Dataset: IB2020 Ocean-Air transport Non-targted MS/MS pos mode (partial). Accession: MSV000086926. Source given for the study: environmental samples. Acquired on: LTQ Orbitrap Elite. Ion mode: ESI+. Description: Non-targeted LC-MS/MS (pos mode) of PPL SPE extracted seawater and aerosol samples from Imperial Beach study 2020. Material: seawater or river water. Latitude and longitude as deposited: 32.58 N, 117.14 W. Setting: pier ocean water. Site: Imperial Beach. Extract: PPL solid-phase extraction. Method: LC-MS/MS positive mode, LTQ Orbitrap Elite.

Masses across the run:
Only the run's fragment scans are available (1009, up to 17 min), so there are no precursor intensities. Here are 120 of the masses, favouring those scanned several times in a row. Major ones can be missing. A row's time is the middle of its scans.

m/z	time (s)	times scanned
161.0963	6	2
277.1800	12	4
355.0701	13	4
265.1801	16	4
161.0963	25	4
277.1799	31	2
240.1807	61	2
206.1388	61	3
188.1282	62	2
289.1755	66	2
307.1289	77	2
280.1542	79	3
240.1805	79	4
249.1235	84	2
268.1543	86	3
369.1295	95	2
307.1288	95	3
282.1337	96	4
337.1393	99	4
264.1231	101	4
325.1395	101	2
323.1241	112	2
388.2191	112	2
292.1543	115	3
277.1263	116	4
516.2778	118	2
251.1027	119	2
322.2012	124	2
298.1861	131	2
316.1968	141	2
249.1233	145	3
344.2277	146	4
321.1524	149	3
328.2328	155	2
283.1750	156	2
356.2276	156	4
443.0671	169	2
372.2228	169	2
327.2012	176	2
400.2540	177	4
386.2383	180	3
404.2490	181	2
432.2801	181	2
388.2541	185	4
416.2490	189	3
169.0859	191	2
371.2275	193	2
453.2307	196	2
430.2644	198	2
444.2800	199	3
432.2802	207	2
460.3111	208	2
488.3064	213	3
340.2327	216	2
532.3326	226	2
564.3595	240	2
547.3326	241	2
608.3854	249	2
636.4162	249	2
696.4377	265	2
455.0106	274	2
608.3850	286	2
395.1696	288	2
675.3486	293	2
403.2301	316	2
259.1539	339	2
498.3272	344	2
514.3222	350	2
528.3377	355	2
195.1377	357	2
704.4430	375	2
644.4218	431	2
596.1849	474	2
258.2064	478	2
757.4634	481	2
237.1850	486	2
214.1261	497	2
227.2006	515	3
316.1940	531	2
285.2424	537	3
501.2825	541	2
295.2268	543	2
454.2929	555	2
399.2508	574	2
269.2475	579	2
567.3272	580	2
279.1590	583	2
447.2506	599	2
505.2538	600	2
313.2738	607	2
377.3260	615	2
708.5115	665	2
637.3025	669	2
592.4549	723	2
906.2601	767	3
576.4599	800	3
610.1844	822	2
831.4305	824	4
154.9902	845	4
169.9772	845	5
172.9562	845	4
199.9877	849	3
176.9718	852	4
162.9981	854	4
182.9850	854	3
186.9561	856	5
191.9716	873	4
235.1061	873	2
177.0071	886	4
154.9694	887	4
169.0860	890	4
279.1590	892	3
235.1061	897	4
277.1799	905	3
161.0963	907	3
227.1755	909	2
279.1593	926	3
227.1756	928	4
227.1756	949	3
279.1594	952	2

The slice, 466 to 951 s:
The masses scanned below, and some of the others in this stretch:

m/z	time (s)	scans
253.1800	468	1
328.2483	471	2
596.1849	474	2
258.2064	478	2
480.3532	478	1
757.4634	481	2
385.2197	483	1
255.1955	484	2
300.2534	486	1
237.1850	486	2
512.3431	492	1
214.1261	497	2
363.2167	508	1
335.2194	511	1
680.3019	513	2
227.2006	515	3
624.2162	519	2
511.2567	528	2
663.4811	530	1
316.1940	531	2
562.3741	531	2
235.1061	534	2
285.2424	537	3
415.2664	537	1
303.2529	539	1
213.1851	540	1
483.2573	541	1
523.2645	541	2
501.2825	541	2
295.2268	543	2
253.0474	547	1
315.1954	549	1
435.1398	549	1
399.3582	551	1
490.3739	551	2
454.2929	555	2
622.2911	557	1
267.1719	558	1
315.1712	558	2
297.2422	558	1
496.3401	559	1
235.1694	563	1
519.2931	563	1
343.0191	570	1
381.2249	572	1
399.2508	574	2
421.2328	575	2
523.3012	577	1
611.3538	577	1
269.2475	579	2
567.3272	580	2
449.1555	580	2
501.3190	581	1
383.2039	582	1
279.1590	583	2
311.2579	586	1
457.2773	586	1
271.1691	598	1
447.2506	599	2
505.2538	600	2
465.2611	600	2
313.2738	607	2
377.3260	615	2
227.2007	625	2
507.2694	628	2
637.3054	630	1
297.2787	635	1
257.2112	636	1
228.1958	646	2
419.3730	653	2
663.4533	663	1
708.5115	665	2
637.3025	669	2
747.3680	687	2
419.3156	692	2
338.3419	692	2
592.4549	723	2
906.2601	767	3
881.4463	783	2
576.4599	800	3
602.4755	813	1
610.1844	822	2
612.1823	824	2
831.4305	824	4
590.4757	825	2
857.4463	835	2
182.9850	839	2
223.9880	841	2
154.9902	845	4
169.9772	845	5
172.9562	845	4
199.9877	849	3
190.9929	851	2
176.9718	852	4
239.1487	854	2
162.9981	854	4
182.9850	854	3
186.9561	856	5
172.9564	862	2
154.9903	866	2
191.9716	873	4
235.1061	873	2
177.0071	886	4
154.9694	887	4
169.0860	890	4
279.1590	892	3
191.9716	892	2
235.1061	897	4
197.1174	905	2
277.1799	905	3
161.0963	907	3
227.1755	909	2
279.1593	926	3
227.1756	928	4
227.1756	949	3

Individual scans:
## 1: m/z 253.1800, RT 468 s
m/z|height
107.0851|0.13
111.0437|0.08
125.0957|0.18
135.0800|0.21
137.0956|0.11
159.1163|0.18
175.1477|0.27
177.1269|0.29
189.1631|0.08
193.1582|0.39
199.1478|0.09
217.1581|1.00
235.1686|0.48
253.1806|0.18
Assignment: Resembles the [M+H-H2O]+ spectrum of 5-hydroxyculmorin (CC1(C)C(O)CCC2(C)C3C(O)CC2(C)C(O)C31, m/z 237.1849); the precursor differs by +O. That gives C15H25O3+. Probably an extra oxygen (hydroxylated or oxidized form); the site is not known. The formula is firmer than the structure.
Annotated peaks:
  107.0851 C8H11+
  111.0437 C6H7O2+
  125.0957 C8H13O+
  135.0800 C9H11O+
  137.0956 C9H13O+
  159.1163 C12H15+
  175.1477 C13H19+ (loss of C2H6O3)
  177.1269 C12H17O+ (loss of C3H8O2)
  193.1582 C13H21O+ (loss of C2H4O2)
  217.1581 C15H21O+ (loss of 2 H2O)
  235.1686 C15H23O2+ (loss of H2O)
  253.1806 C15H25O3+ precursor

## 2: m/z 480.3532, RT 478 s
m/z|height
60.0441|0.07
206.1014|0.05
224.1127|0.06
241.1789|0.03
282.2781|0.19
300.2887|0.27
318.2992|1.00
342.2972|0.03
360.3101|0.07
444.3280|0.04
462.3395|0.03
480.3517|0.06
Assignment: Ion formula C24H50NO8+; adduct and structure open.
Annotated peaks:
  60.0441 C2H6NO+
  206.1014 C8H16NO5+
  224.1127 C8H18NO6+
  282.2781 C18H36NO+
  300.2887 C18H38NO2+
  318.2992 C18H40NO3+
  360.3101 C20H42NO4+
  480.3517 C24H50NO8+ precursor

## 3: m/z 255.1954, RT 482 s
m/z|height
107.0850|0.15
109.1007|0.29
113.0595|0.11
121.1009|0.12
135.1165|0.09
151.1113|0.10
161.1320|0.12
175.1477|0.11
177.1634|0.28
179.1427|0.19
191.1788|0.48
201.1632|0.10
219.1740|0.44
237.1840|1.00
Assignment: Ion formula C15H27O3+; adduct and structure open.
Annotated peaks:
  107.0850 C8H11+
  109.1007 C8H13+
  113.0595 C6H9O2+
  121.1009 C9H13+
  135.1165 C10H15+
  151.1113 C10H15O+
  161.1320 C12H17+
  175.1477 C13H19+
  177.1634 C13H21+ (loss of C2H6O3)
  179.1427 C12H19O+ (loss of C3H8O2)
  191.1788 C14H23+ (loss of CH2O2 + H2O)
  201.1632 C15H21+ (loss of 3 H2O)
  219.1740 C15H23O+ (loss of 2 H2O)
  237.1840 C15H25O2+ (loss of H2O)

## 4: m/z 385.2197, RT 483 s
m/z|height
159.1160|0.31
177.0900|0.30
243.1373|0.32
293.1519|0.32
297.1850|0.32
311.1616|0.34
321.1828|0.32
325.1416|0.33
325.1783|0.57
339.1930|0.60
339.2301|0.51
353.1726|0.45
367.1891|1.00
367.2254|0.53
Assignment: Low-mass fragments fit 159.1160 C12H15+.

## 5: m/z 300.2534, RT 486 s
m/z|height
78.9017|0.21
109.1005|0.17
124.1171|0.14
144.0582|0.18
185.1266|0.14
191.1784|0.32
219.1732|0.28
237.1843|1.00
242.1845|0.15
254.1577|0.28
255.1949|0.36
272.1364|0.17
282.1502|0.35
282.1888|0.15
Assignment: Ion formula C17H34NO3+; adduct and structure open.
Annotated peaks:
  109.1005 C8H13+
  191.1784 C14H23+
  219.1732 C15H23O+
  237.1843 C15H25O2+
  255.1949 C15H27O3+ (loss of C2H7N)

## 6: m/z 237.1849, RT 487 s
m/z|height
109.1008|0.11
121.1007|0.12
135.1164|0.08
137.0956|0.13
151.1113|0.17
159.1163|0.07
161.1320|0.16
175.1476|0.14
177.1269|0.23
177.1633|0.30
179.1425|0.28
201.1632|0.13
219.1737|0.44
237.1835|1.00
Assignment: Ion formula C15H25O2+; adduct and structure open.
Annotated peaks:
  109.1008 C8H13+
  121.1007 C9H13+
  135.1164 C10H15+
  137.0956 C9H13O+
  151.1113 C10H15O+ (loss of C5H10O)
  159.1163 C12H15+
  161.1320 C12H17+ (loss of C3H8O2)
  175.1476 C13H19+ (loss of C2H6O2)
  177.1269 C12H17O+ (loss of C3H8O)
  177.1633 C13H21+ (loss of C2H4O2)
  179.1425 C12H19O+ (loss of C3H6O)
  201.1632 C15H21+ (loss of 2 H2O)
  219.1737 C15H23O+ (loss of H2O)
  237.1835 C15H25O2+ precursor

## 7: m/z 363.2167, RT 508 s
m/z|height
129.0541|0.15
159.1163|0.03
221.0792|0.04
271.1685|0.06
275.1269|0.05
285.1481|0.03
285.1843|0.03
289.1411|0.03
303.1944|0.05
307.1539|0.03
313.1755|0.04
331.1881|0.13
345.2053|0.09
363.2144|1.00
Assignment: Ion formula C21H31O5+; adduct and structure open.
Annotated peaks:
  129.0541 C6H9O3+
  159.1163 C12H15+
  221.0792 C12H13O4+
  271.1685 C18H23O2+ (loss of C3H8O3)
  275.1269 C16H19O4+ (loss of C5H12O)
  285.1481 C18H21O3+
  285.1843 C19H25O2+ (loss of C2H6O3)
  303.1944 C19H27O3+ (loss of C2H4O2)
  331.1881 C20H27O4+ (loss of CH4O)
  345.2053 C21H29O4+ (loss of H2O)
  363.2144 C21H31O5+ precursor

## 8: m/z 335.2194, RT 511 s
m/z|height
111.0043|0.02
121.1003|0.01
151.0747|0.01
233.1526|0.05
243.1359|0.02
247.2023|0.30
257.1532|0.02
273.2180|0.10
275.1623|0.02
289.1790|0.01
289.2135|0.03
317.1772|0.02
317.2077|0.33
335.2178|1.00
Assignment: Likely formula C18H32O4 ([M+Na]+, ion C18H32NaO4+).
Annotated peaks:
  111.0043 C3H4NaO3+
  151.0747 C9H11O2+
  233.1526 C15H21O2+
  247.2023 C15H28NaO+ (loss of C3H4O3)
  273.2180 C17H30NaO+ (loss of CH2O3)
  289.2135 C17H30NaO2+ (loss of CH2O2)
  317.2077 C18H30NaO3+ (loss of H2O)
  335.2178 C18H32NaO4+ precursor

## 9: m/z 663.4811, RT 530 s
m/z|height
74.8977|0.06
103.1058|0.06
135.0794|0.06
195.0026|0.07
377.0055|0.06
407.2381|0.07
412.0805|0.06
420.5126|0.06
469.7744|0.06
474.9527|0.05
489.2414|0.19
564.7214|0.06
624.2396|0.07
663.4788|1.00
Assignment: Tentative composition C37H68NaO8+. This ion alone may not settle the call.

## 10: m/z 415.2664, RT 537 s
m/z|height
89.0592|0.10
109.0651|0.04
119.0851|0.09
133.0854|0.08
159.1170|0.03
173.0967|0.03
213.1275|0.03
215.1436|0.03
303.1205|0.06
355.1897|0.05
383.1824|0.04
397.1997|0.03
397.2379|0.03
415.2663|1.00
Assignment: Low-mass fragments fit 133.0854 C6H13O3+, 119.0851 C9H11+, 89.0592 C4H9O2+. Possible markers: 133.0854 (polyethylene glycol unit), 89.0592 (polyethylene glycol unit).

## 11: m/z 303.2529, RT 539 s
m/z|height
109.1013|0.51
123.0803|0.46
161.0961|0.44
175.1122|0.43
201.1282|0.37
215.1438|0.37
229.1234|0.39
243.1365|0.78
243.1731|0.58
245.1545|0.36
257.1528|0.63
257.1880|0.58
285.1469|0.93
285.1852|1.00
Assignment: Ion formula C17H35O4+; adduct and structure open. This ion alone may not settle the call.

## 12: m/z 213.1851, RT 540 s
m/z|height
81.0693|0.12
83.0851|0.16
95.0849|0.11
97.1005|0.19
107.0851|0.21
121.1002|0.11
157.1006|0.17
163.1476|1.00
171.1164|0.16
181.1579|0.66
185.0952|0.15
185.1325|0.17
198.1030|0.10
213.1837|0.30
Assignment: Ion formula C13H25O2+; adduct and structure open.
Ranked candidates for C13H26O3 [M+H-H2O]+:
  methyl 5-hydroxydodecanoate, CCCCCCCC(O)CCCC(=O)OC (0.07)
  methyl 10-hydroxydodecanoate, CCC(O)CCCCCCCCC(=O)OC (0.05)
  methyl 4-hydroxydodecanoate, CCCCCCCCC(O)CCC(=O)OC (0.03)
  other (0.85)
Annotated peaks:
  81.0693 C6H9+
  83.0851 C6H11+
  95.0849 C7H11+
  97.1005 C7H13+
  107.0851 C8H11+
  163.1476 C12H19+
  181.1579 C12H21O+ (loss of CH4O)
  213.1837 C13H25O2+ precursor

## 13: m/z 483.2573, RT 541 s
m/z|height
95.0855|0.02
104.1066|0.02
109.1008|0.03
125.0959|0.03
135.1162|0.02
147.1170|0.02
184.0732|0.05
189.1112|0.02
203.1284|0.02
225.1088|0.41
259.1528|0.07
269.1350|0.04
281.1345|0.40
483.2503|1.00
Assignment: Low-mass fragments fit 125.0959 C8H13O+, 109.1008 C8H13+.

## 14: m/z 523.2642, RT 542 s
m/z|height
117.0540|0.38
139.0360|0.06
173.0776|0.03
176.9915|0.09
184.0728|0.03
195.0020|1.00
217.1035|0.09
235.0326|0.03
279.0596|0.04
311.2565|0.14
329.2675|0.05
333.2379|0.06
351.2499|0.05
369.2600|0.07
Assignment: Likely formula C22H45O10P ([M+Na]+, ion C22H45NaO10P+). Likely class: Glycerophospholipids.
Annotated peaks:
  117.0540 C5H9O3+
  139.0360 C5H8NaO3+
  176.9915 C3H7NaO5P+
  195.0020 C3H9NaO6P+
  217.1035 C8H18NaO5+
  311.2565 C19H35O3+
  329.2675 C19H37O4+
  351.2499 C19H36NaO4+
  369.2600 C19H38NaO5+

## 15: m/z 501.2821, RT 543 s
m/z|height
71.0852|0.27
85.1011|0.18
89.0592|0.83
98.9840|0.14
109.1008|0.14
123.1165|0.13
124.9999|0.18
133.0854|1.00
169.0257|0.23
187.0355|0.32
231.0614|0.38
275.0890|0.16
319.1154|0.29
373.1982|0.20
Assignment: Elutes with scan 14, and together they fit one molecule, C22H45O10P, as [M+Na]+ there and [M+H]+ here. Going by this scan only: Tentative composition C27H42NaO7+. A better scan would help confirm this.
Annotated peaks:
  71.0852 C5H11+
  85.1011 C6H13+
  109.1008 C8H13+
  123.1165 C9H15+
  169.0257 C9H6NaO2+
  187.0355 C9H8NaO3+
  231.0614 C11H12NaO4+
  319.1154 C17H19O6+

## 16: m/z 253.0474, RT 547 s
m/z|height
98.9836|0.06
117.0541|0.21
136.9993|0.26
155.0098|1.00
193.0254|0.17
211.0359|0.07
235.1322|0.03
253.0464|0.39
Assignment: Mass differences fit C2H4O2 to 193.0254. Tentative formulas, best first: C8H14O7P+ 0.55; C13H10NaO4+ 0.21; C10H14KO5+ 0.11. The first would be C8H13O7P as [M+H]+. If C8H14O7P+: peaks explained: 211.0359 C6H12O6P+, 193.0254 C6H10O5P+, 155.0098 C3H8O5P+, 136.9993 C3H6O4P+, 117.0541 C5H9O3+, 98.9836 H4O4P+.

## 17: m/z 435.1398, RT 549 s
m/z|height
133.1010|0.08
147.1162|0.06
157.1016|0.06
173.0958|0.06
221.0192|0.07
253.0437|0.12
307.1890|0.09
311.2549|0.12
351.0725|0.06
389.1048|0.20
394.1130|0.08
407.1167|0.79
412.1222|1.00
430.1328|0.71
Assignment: Low-mass fragments fit 147.1162 C11H15+, 133.1010 C10H13+.

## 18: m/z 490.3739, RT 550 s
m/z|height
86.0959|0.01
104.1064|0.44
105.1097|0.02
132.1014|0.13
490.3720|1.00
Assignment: Likely LDGCC 16:0, CCCCCCCCCCCCCCCC(=O)OCC(O)COC(OCC[N+](C)(C)C)C(=O)[O-] or a close isomer (C26H51NO7, [M+H]+).
Annotated peaks:
  104.1064 C5H14NO+
  132.1014 C6H14NO2+
  490.3720 C26H52NO7+ precursor

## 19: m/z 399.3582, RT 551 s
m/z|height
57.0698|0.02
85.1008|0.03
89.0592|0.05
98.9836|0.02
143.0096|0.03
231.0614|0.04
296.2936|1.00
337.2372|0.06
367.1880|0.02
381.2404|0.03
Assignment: Likely formula C23H46N2O3 ([M+H]+, ion C23H47N2O3+). A better scan would help confirm this.
Ranked candidates for C23H46N2O3 [M+H]+:
  pendecamaine, CCCCCCCCCCCCCCCC(=O)NCCC[N+](C)(C)CC(=O)[O-] (0.46)
  other (0.54)
Annotated peaks:
  296.2936 C19H38NO+

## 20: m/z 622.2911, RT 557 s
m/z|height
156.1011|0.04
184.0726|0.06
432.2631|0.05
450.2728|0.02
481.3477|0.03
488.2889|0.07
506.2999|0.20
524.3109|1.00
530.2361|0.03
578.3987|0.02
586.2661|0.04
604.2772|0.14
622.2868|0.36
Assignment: Mass differences fit H2O to 604.2772, H3PO4 to 524.3109.

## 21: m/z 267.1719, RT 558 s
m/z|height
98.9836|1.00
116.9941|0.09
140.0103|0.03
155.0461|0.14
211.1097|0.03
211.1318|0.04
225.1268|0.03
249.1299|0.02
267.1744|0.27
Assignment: [M+H]+ of C12H27O4P; best candidate, uncertain: Tributyl phosphate, CCCCOP(=O)(OCCCC)OCCCC. A better scan would help confirm this.
Ranked candidates for C12H27O4P [M+H]+:
  Tributyl phosphate, CCCCOP(=O)(OCCCC)OCCCC (0.54)
  other (0.46)
Annotated peaks:
  98.9836 H4O4P+
  155.0461 C4H12O4P+

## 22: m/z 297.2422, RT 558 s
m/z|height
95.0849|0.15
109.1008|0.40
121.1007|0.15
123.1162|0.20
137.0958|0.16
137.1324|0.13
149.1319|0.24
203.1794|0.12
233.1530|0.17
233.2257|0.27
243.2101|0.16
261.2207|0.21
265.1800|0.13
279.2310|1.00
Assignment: Ion formula C18H33O3+; adduct and structure open.
Annotated peaks:
  95.0849 C7H11+
  109.1008 C8H13+
  121.1007 C9H13+
  123.1162 C9H15+
  137.0958 C9H13O+
  137.1324 C10H17+
  149.1319 C11H17+
  203.1794 C15H23+
  233.2257 C17H29+ (loss of CH2O2 + H2O)
  243.2101 C18H27+ (loss of 3 H2O)
  261.2207 C18H29O+ (loss of 2 H2O)
  279.2310 C18H31O2+ (loss of H2O)

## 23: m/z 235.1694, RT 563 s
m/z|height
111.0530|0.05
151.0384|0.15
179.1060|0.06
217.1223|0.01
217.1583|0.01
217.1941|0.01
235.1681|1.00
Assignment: Ion formula C15H23O2+; adduct and structure open. A better scan would help confirm this.

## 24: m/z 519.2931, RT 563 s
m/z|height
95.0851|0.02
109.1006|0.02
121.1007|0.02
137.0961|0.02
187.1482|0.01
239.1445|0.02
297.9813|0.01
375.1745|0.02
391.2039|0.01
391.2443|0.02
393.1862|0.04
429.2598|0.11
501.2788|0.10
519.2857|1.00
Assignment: Low-mass fragments fit 121.1007 C9H13+, 109.1006 C8H13+, 95.0851 C7H11+.

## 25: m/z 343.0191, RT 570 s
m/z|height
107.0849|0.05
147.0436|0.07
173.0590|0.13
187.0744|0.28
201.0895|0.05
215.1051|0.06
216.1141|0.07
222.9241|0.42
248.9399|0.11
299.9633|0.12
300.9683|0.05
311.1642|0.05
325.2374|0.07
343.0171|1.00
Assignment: Probably not a sample metabolite as such: calcium adduct ion, CaC9H14NO9Na+.

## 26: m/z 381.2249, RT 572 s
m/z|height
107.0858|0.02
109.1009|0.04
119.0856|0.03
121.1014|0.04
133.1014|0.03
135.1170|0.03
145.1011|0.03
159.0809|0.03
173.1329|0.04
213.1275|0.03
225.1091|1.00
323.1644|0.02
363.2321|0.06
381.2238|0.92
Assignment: Likely formula C19H34O6 ([M+Na]+, ion C19H34NaO6+). Likely class: Fatty Acyls.
Annotated peaks:
  109.1009 C8H13+
  121.1014 C9H13+
  225.1091 C10H18NaO4+
  381.2238 C19H34NaO6+ precursor

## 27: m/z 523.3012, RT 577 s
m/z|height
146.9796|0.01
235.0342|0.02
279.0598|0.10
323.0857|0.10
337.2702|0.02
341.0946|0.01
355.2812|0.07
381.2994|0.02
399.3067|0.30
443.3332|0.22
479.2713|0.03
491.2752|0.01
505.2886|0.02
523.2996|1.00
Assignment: Likely formula C23H49O9P ([M+Na]+, ion C23H49NaO9P+). A better scan would help confirm this.
Ranked candidates for C23H49O9P [M+Na]+:
  CCCCCCCCCCCCCOCCOCCOCCOCCOCCOP(=O)(O)O (0.23)
  CC(C)CCCCCCCCCCOCCOCCOCCOCCOCCOP(=O)(O)O (in silico) (0.04)
  other (0.73)
Annotated peaks:
  279.0598 C8H17NaO7P+
  323.0857 C10H21NaO8P+
  337.2702 C19H38NaO3+
  355.2812 C19H40NaO4+
  399.3067 C21H44NaO5+
  443.3332 C23H48NaO6+ (loss of HPO3)
  479.2713 C21H45NaO8P+ (loss of C2H4O)
  505.2886 C23H47NaO8P+ (loss of H2O)
  523.2996 C23H49NaO9P+ precursor

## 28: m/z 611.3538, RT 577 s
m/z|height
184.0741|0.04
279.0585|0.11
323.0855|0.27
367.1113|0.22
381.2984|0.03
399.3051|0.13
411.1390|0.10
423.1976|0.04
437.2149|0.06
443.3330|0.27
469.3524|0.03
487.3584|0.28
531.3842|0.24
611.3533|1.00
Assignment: Tentative composition C27H57NaO11P+. This ion alone may not settle the call.
Annotated peaks:
  279.0585 C8H17NaO7P+
  323.0855 C10H21NaO8P+
  367.1113 C12H25NaO9P+
  399.3051 C21H44NaO5+
  423.1976 C15H36O11P+
  443.3330 C23H48NaO6+
  487.3584 C25H52NaO7+
  531.3842 C27H56NaO8+ (loss of HPO3)
  611.3533 C27H57NaO11P+ precursor

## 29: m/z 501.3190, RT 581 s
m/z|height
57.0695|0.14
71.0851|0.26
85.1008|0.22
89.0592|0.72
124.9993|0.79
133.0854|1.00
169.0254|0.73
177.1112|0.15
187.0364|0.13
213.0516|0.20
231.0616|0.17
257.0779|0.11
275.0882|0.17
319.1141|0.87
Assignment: Elutes with scan 27, and the two masses fit one molecule, C23H49O9P, as [M+Na]+ there and [M+H]+ here. Tentatively CCCCCCCCCCCCCOCCOCCOCCOCCOCCOP(=O)(O)O or a related isomer (C23H49O9P, [M+H]+).
Ranked candidates for C23H49O9P [M+H]+:
  CCCCCCCCCCCCCOCCOCCOCCOCCOCCOP(=O)(O)O (0.21)
  other (0.79)
Annotated peaks:
  57.0695 C4H9+
  71.0851 C5H11+
  85.1008 C6H13+
  89.0592 C4H9O2+
  124.9993 C2H6O4P+
  133.0854 C6H13O3+
  169.0254 C4H10O5P+
  177.1112 C8H17O4+
  187.0364 C4H12O6P+
  213.0516 C6H14O6P+
  231.0616 C6H16O7P+
  257.0779 C8H18O7P+
  275.0882 C8H20O8P+
  319.1141 C10H24O9P+

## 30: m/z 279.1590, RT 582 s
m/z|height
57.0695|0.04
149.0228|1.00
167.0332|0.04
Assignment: [M+H]+ of C16H22O4; best candidate, uncertain: MEHP, CCCCC(CC)COC(=O)c1ccccc1C(=O)O.
Ranked candidates for C16H22O4 [M+H]+:
  MEHP, CCCCC(CC)COC(=O)c1ccccc1C(=O)O (0.66)
  Octyl hydrogen phthalate, CCCCCCCCOC(=O)c1ccccc1C(=O)O (0.04)
  other (0.30)
Annotated peaks:
  149.0228 C8H5O3+

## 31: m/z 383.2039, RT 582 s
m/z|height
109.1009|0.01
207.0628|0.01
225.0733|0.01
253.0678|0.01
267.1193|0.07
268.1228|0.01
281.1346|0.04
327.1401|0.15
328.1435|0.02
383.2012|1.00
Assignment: [M+Na]+ of C18H32O7, probably Tributyl citrate, CCCCOC(=O)CC(O)(CC(=O)OCCCC)C(=O)OCCCC. Likely class: Carboxylic acids and derivatives.
Ranked candidates for C18H32O7 [M+Na]+:
  Tributyl citrate, CCCCOC(=O)CC(O)(CC(=O)OCCCC)C(=O)OCCCC (0.86)
  tris(2-methylpropyl) 2-hydroxypropane-1,2,3-tricarboxylate, CC(C)COC(=O)CC(O)(CC(=O)OCC(C)C)C(=O)OCC(C)C (0.06)
  other (0.08)
Annotated peaks:
  225.0733 C9H14NaO5+
  267.1193 C12H20NaO5+
  281.1346 C13H22NaO5+
  327.1401 C14H24NaO7+ (loss of C4H8)
  383.2012 C18H32NaO7+ precursor

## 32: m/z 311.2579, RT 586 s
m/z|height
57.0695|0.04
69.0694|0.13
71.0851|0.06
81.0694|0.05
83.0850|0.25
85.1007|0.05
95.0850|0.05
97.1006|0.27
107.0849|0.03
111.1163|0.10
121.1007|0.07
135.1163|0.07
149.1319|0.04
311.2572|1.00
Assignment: Likely formula C19H36O4 ([M+H-H2O]+, ion C19H35O3+). Likely class: Glycerolipids.
Annotated peaks:
  57.0695 C4H9+
  69.0694 C5H9+
  71.0851 C5H11+
  81.0694 C6H9+
  83.0850 C6H11+
  85.1007 C6H13+
  95.0850 C7H11+
  97.1006 C7H13+
  107.0849 C8H11+
  111.1163 C8H15+
  121.1007 C9H13+
  135.1163 C10H15+
  149.1319 C11H17+
  311.2572 C19H35O3+ precursor

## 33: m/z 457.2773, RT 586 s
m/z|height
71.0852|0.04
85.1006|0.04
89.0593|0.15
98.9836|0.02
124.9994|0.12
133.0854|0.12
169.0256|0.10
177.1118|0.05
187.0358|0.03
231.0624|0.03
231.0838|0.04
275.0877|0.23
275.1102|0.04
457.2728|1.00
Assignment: Ion formula C22H42NaO8+; adduct and structure open. A better scan would help confirm this.
Annotated peaks:
  71.0852 C5H11+
  85.1006 C6H13+
  89.0593 C4H9O2+
  133.0854 C6H13O3+
  177.1118 C8H17O4+
  231.0838 C8H16NaO6+
  457.2728 C22H42NaO8+ precursor

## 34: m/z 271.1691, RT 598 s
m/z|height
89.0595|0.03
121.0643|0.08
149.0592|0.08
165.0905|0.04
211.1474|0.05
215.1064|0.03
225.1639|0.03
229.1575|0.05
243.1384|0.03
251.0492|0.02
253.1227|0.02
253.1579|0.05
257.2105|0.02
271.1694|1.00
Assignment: Ion formula C18H23O2+; adduct and structure open.
Annotated peaks:
  121.0643 C8H9O+
  149.0592 C9H9O2+
  165.0905 C10H13O2+
  211.1474 C16H19+ (loss of C2H4O2)
  215.1064 C14H15O2+ (loss of C4H8)
  229.1575 C16H21O+ (loss of C2H2O)
  253.1579 C18H21O+ (loss of H2O)
  271.1694 C18H23O2+ precursor

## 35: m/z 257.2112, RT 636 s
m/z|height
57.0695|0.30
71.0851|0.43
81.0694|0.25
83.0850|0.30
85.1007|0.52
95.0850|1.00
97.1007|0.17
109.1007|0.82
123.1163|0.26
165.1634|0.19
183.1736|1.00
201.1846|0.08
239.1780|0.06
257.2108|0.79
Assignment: Ion formula C15H29O3+; adduct and structure open.
Annotated peaks:
  57.0695 C4H9+
  71.0851 C5H11+
  81.0694 C6H9+
  83.0850 C6H11+
  85.1007 C6H13+
  95.0850 C7H11+
  97.1007 C7H13+
  109.1007 C8H13+
  123.1163 C9H15+
  165.1634 C12H21+ (loss of C3H8O3)
  183.1736 C12H23O+ (loss of C3H6O2)
  201.1846 C12H25O2+ (loss of C3H4O)
  257.2108 C15H29O3+ precursor

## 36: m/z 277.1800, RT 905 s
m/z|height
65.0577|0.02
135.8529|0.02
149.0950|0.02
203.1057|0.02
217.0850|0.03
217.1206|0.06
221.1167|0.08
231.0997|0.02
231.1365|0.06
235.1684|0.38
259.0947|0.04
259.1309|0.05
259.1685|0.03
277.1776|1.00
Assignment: Ion formula C17H25O3+; adduct and structure open. A better scan would help confirm this.
Annotated peaks:
  149.0950 C10H13O+
  203.1057 C13H15O2+ (loss of C4H10O)
  217.1206 C14H17O2+ (loss of C3H8O)
  221.1167 C13H17O3+ (loss of C4H8)
  231.1365 C15H19O2+ (loss of C2H6O)
  235.1684 C15H23O2+ (loss of C2H2O)
  259.1685 C17H23O2+ (loss of H2O)
  277.1776 C17H25O3+ precursor

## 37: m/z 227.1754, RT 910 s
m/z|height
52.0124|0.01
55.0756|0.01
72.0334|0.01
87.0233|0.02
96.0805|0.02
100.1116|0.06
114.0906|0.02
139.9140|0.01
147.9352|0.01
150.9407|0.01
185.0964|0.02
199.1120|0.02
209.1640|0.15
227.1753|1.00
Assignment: Likely formula C12H22N2O2 ([M+H]+, ion C12H23N2O2+).
Ranked candidates for C12H22N2O2 [M+H]+:
  1,8-diazacyclotetradeca-7,14-diene-7,14-diol, OC1=NCCCCCC(O)=NCCCCC1 (0.19)
  1,8-diazacyclotetradecane-2,7-dione, O=C1CCCCC(=O)NCCCCCCN1 (0.05)
  other (0.76)
Annotated peaks:
  96.0805 C6H10N+
  100.1116 C6H14N+
  114.0906 C6H12NO+
  209.1640 C12H21N2O+ (loss of H2O)
  227.1753 C12H23N2O2+ precursor

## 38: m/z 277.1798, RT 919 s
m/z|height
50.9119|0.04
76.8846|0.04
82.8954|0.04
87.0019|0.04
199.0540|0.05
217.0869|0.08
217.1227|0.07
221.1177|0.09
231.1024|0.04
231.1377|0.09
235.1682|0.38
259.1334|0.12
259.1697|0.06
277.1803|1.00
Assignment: Mass differences fit C2H2O to 235.1682, C2H6O to 231.1377.

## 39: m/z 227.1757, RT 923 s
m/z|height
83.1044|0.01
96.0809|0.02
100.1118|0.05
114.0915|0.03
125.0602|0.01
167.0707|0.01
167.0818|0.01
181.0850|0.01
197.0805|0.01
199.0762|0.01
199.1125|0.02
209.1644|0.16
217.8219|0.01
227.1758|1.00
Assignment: Likely formula C12H22N2O2 ([M+H]+, ion C12H23N2O2+). A better scan would help confirm this.
Ranked candidates for C12H22N2O2 [M+H]+:
  1,8-diazacyclotetradeca-7,14-diene-7,14-diol, OC1=NCCCCCC(O)=NCCCCC1 (0.20)
  1,8-diazacyclotetradecane-2,7-dione, O=C1CCCCC(=O)NCCCCCCN1 (0.04)
  other (0.76)
Annotated peaks:
  96.0809 C6H10N+
  100.1118 C6H14N+
  114.0915 C6H12NO+
  209.1644 C12H21N2O+ (loss of H2O)
  227.1758 C12H23N2O2+ precursor

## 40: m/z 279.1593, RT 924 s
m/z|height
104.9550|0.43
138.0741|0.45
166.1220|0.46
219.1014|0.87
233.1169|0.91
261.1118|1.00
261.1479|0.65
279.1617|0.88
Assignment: Tentative composition C16H23O4+.
Ranked candidates for C16H22O4 [M+H]+:
  2-hydroxy-4-methoxy-6-pentyl-3-prop-2-enylbenzoic acid, C=CCc1c(OC)cc(CCCCC)c(C(=O)O)c1O (0.12)
  other (0.88)
Annotated peaks:
  219.1014 C13H15O3+ (loss of C3H8O)
  233.1169 C14H17O3+ (loss of C2H6O)
  261.1479 C16H21O3+ (loss of H2O)

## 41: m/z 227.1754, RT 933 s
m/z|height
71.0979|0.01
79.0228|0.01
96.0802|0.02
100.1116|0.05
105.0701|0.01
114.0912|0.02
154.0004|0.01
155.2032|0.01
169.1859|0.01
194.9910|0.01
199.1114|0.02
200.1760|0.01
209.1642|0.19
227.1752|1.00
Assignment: Likely formula C12H22N2O2 ([M+H]+, ion C12H23N2O2+).
Ranked candidates for C12H22N2O2 [M+H]+:
  1,8-diazacyclotetradeca-7,14-diene-7,14-diol, OC1=NCCCCCC(O)=NCCCCC1 (0.42)
  1,8-diazacyclotetradecane-2,7-dione, O=C1CCCCC(=O)NCCCCCCN1 (0.11)
  6-(3,4,5,6-tetrahydro-2H-azepin-7-ylamino)hexanoic acid, O=C(O)CCCCCNC1=NCCCCC1 (0.06)
  other (0.41)
Annotated peaks:
  96.0802 C6H10N+
  100.1116 C6H14N+
  105.0701 C8H9+
  114.0912 C6H12NO+
  209.1642 C12H21N2O+ (loss of H2O)
  227.1752 C12H23N2O2+ precursor

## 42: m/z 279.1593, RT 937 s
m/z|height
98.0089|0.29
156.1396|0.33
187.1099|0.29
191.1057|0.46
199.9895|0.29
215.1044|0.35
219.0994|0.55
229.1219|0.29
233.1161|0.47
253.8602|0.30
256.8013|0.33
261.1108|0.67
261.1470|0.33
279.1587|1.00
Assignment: Tentative composition C16H23O4+.

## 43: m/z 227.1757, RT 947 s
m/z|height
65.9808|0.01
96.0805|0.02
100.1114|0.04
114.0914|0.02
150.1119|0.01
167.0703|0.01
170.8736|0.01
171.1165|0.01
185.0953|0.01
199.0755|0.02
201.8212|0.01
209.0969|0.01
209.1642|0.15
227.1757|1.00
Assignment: Ion formula C12H23N2O2+; adduct and structure open. A better scan would help confirm this.
Annotated peaks:
  96.0805 C6H10N+
  100.1114 C6H14N+
  114.0914 C6H12NO+
  209.1642 C12H21N2O+ (loss of H2O)
  227.1757 C12H23N2O2+ precursor

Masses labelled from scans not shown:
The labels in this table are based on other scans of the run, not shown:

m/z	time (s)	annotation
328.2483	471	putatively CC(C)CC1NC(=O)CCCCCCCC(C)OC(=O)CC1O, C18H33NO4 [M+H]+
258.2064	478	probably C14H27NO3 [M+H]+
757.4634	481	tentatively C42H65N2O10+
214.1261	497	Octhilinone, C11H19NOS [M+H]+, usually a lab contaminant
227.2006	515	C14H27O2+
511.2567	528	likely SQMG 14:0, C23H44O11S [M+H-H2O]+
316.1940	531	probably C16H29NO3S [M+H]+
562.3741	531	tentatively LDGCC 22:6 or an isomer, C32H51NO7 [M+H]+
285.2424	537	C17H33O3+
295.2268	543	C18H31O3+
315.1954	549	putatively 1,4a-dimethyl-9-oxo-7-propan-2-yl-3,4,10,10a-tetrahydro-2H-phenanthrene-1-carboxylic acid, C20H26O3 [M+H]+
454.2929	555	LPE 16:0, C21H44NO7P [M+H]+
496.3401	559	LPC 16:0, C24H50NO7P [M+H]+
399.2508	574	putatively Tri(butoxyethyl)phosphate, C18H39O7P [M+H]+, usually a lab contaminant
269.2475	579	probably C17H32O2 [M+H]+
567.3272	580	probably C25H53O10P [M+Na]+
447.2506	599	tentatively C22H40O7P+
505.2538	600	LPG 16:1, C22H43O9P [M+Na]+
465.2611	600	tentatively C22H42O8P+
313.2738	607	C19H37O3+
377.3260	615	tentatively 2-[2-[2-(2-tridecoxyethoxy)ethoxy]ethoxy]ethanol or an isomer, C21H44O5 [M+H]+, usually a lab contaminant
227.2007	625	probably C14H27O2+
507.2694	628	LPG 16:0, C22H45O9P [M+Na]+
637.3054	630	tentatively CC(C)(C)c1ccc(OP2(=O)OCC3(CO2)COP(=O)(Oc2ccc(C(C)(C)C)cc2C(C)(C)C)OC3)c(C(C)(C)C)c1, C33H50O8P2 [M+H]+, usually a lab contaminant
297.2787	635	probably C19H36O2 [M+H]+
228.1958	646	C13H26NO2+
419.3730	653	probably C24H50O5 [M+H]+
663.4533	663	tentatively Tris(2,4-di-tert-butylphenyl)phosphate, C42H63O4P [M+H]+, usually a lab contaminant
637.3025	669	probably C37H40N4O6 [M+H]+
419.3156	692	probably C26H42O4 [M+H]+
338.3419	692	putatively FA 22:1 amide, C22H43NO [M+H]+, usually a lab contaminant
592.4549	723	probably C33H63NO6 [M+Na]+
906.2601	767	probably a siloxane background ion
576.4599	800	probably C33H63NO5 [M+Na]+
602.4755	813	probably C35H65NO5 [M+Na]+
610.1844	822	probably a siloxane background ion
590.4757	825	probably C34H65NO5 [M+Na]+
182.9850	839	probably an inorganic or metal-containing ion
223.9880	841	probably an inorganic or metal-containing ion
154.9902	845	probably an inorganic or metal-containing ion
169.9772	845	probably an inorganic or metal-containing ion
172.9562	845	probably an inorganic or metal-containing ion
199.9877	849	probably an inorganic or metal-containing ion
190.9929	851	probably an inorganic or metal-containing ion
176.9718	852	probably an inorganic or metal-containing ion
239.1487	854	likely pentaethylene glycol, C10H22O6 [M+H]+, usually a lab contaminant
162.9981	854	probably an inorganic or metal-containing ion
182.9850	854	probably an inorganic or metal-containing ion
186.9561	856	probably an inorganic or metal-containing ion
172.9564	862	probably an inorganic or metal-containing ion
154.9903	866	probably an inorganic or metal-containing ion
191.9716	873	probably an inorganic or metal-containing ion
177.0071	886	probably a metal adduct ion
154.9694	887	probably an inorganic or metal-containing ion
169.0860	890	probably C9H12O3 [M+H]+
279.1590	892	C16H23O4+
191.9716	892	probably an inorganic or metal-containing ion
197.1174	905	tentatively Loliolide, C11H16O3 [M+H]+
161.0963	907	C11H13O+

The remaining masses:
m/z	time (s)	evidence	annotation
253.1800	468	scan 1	C15H25O3+
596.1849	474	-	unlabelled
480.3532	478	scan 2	C24H50NO8+
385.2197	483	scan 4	unlabelled
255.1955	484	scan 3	C15H27O3+
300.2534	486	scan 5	C17H34NO3+
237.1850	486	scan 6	C15H25O2+
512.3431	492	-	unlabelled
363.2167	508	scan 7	C21H31O5+
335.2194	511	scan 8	probably C18H32O4 [M+Na]+
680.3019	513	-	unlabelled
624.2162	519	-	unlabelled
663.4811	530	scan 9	tentatively C37H68NaO8+
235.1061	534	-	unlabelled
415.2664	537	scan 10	unlabelled
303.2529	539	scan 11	probably C17H35O4+
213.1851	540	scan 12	C13H25O2+
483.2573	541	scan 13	unlabelled
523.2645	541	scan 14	probably C22H45O10P [M+Na]+
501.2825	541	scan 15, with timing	tentatively C27H42NaO7+, though it may just be [M+H]+ of the molecule that gives 523.2645 (C22H45O10P)
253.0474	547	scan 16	unlabelled
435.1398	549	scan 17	unlabelled
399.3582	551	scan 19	probably C23H46N2O3 [M+H]+
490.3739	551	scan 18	likely LDGCC 16:0 or an isomer, C26H51NO7 [M+H]+
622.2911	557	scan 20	unlabelled
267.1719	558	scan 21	tentatively Tributyl phosphate, C12H27O4P [M+H]+, usually a lab contaminant
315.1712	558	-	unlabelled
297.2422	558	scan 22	C18H33O3+
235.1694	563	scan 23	probably C15H23O2+
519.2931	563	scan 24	unlabelled
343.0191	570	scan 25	probably a calcium adduct ion
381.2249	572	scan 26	probably C19H34O6 [M+Na]+
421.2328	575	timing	probably [M+Na]+ of the molecule that gives 399.2508 (putatively Tri(butoxyethyl)phosphate), usually a lab contaminant
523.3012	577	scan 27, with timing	probably [M+Na]+ of the molecule that gives 501.3190 (tentatively CCCCCCCCCCCCCOCCOCCOCCOCCOCCOP(=O)(O)O or an isomer), usually a lab contaminant
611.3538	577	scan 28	tentatively C27H57NaO11P+
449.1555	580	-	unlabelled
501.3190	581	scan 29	tentatively CCCCCCCCCCCCCOCCOCCOCCOCCOCCOP(=O)(O)O or an isomer, C23H49O9P [M+H]+, usually a lab contaminant
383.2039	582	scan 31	likely Tributyl citrate, C18H32O7 [M+Na]+, usually a lab contaminant
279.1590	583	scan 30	tentatively MEHP, C16H22O4 [M+H]+, usually a lab contaminant
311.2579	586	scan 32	probably C19H36O4 [M+H-H2O]+
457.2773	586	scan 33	probably C22H42NaO8+
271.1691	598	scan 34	C18H23O2+
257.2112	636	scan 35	C15H29O3+
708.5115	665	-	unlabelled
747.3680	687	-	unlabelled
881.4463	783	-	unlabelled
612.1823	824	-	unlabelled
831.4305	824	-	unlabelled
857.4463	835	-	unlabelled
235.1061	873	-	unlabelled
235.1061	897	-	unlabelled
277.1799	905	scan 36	probably C17H25O3+
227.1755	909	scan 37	probably C12H22N2O2 [M+H]+
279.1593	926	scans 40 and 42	tentatively C16H23O4+
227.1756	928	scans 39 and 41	probably C12H22N2O2 [M+H]+
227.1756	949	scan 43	probably C12H23N2O2+

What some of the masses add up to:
- At 574 s, 2 masses probably come from one molecule, putatively Tri(butoxyethyl)phosphate (C18H39O7P), usually a lab contaminant: 399.2508 [M+H]+ and 421.2328 [M+Na]+.
- At 581 s, 2 masses probably come from one molecule, tentatively CCCCCCCCCCCCCOCCOCCOCCOCCOCCOP(=O)(O)O or an isomer (C23H49O9P), usually a lab contaminant: 501.3190 [M+H]+ and 523.3012 [M+Na]+.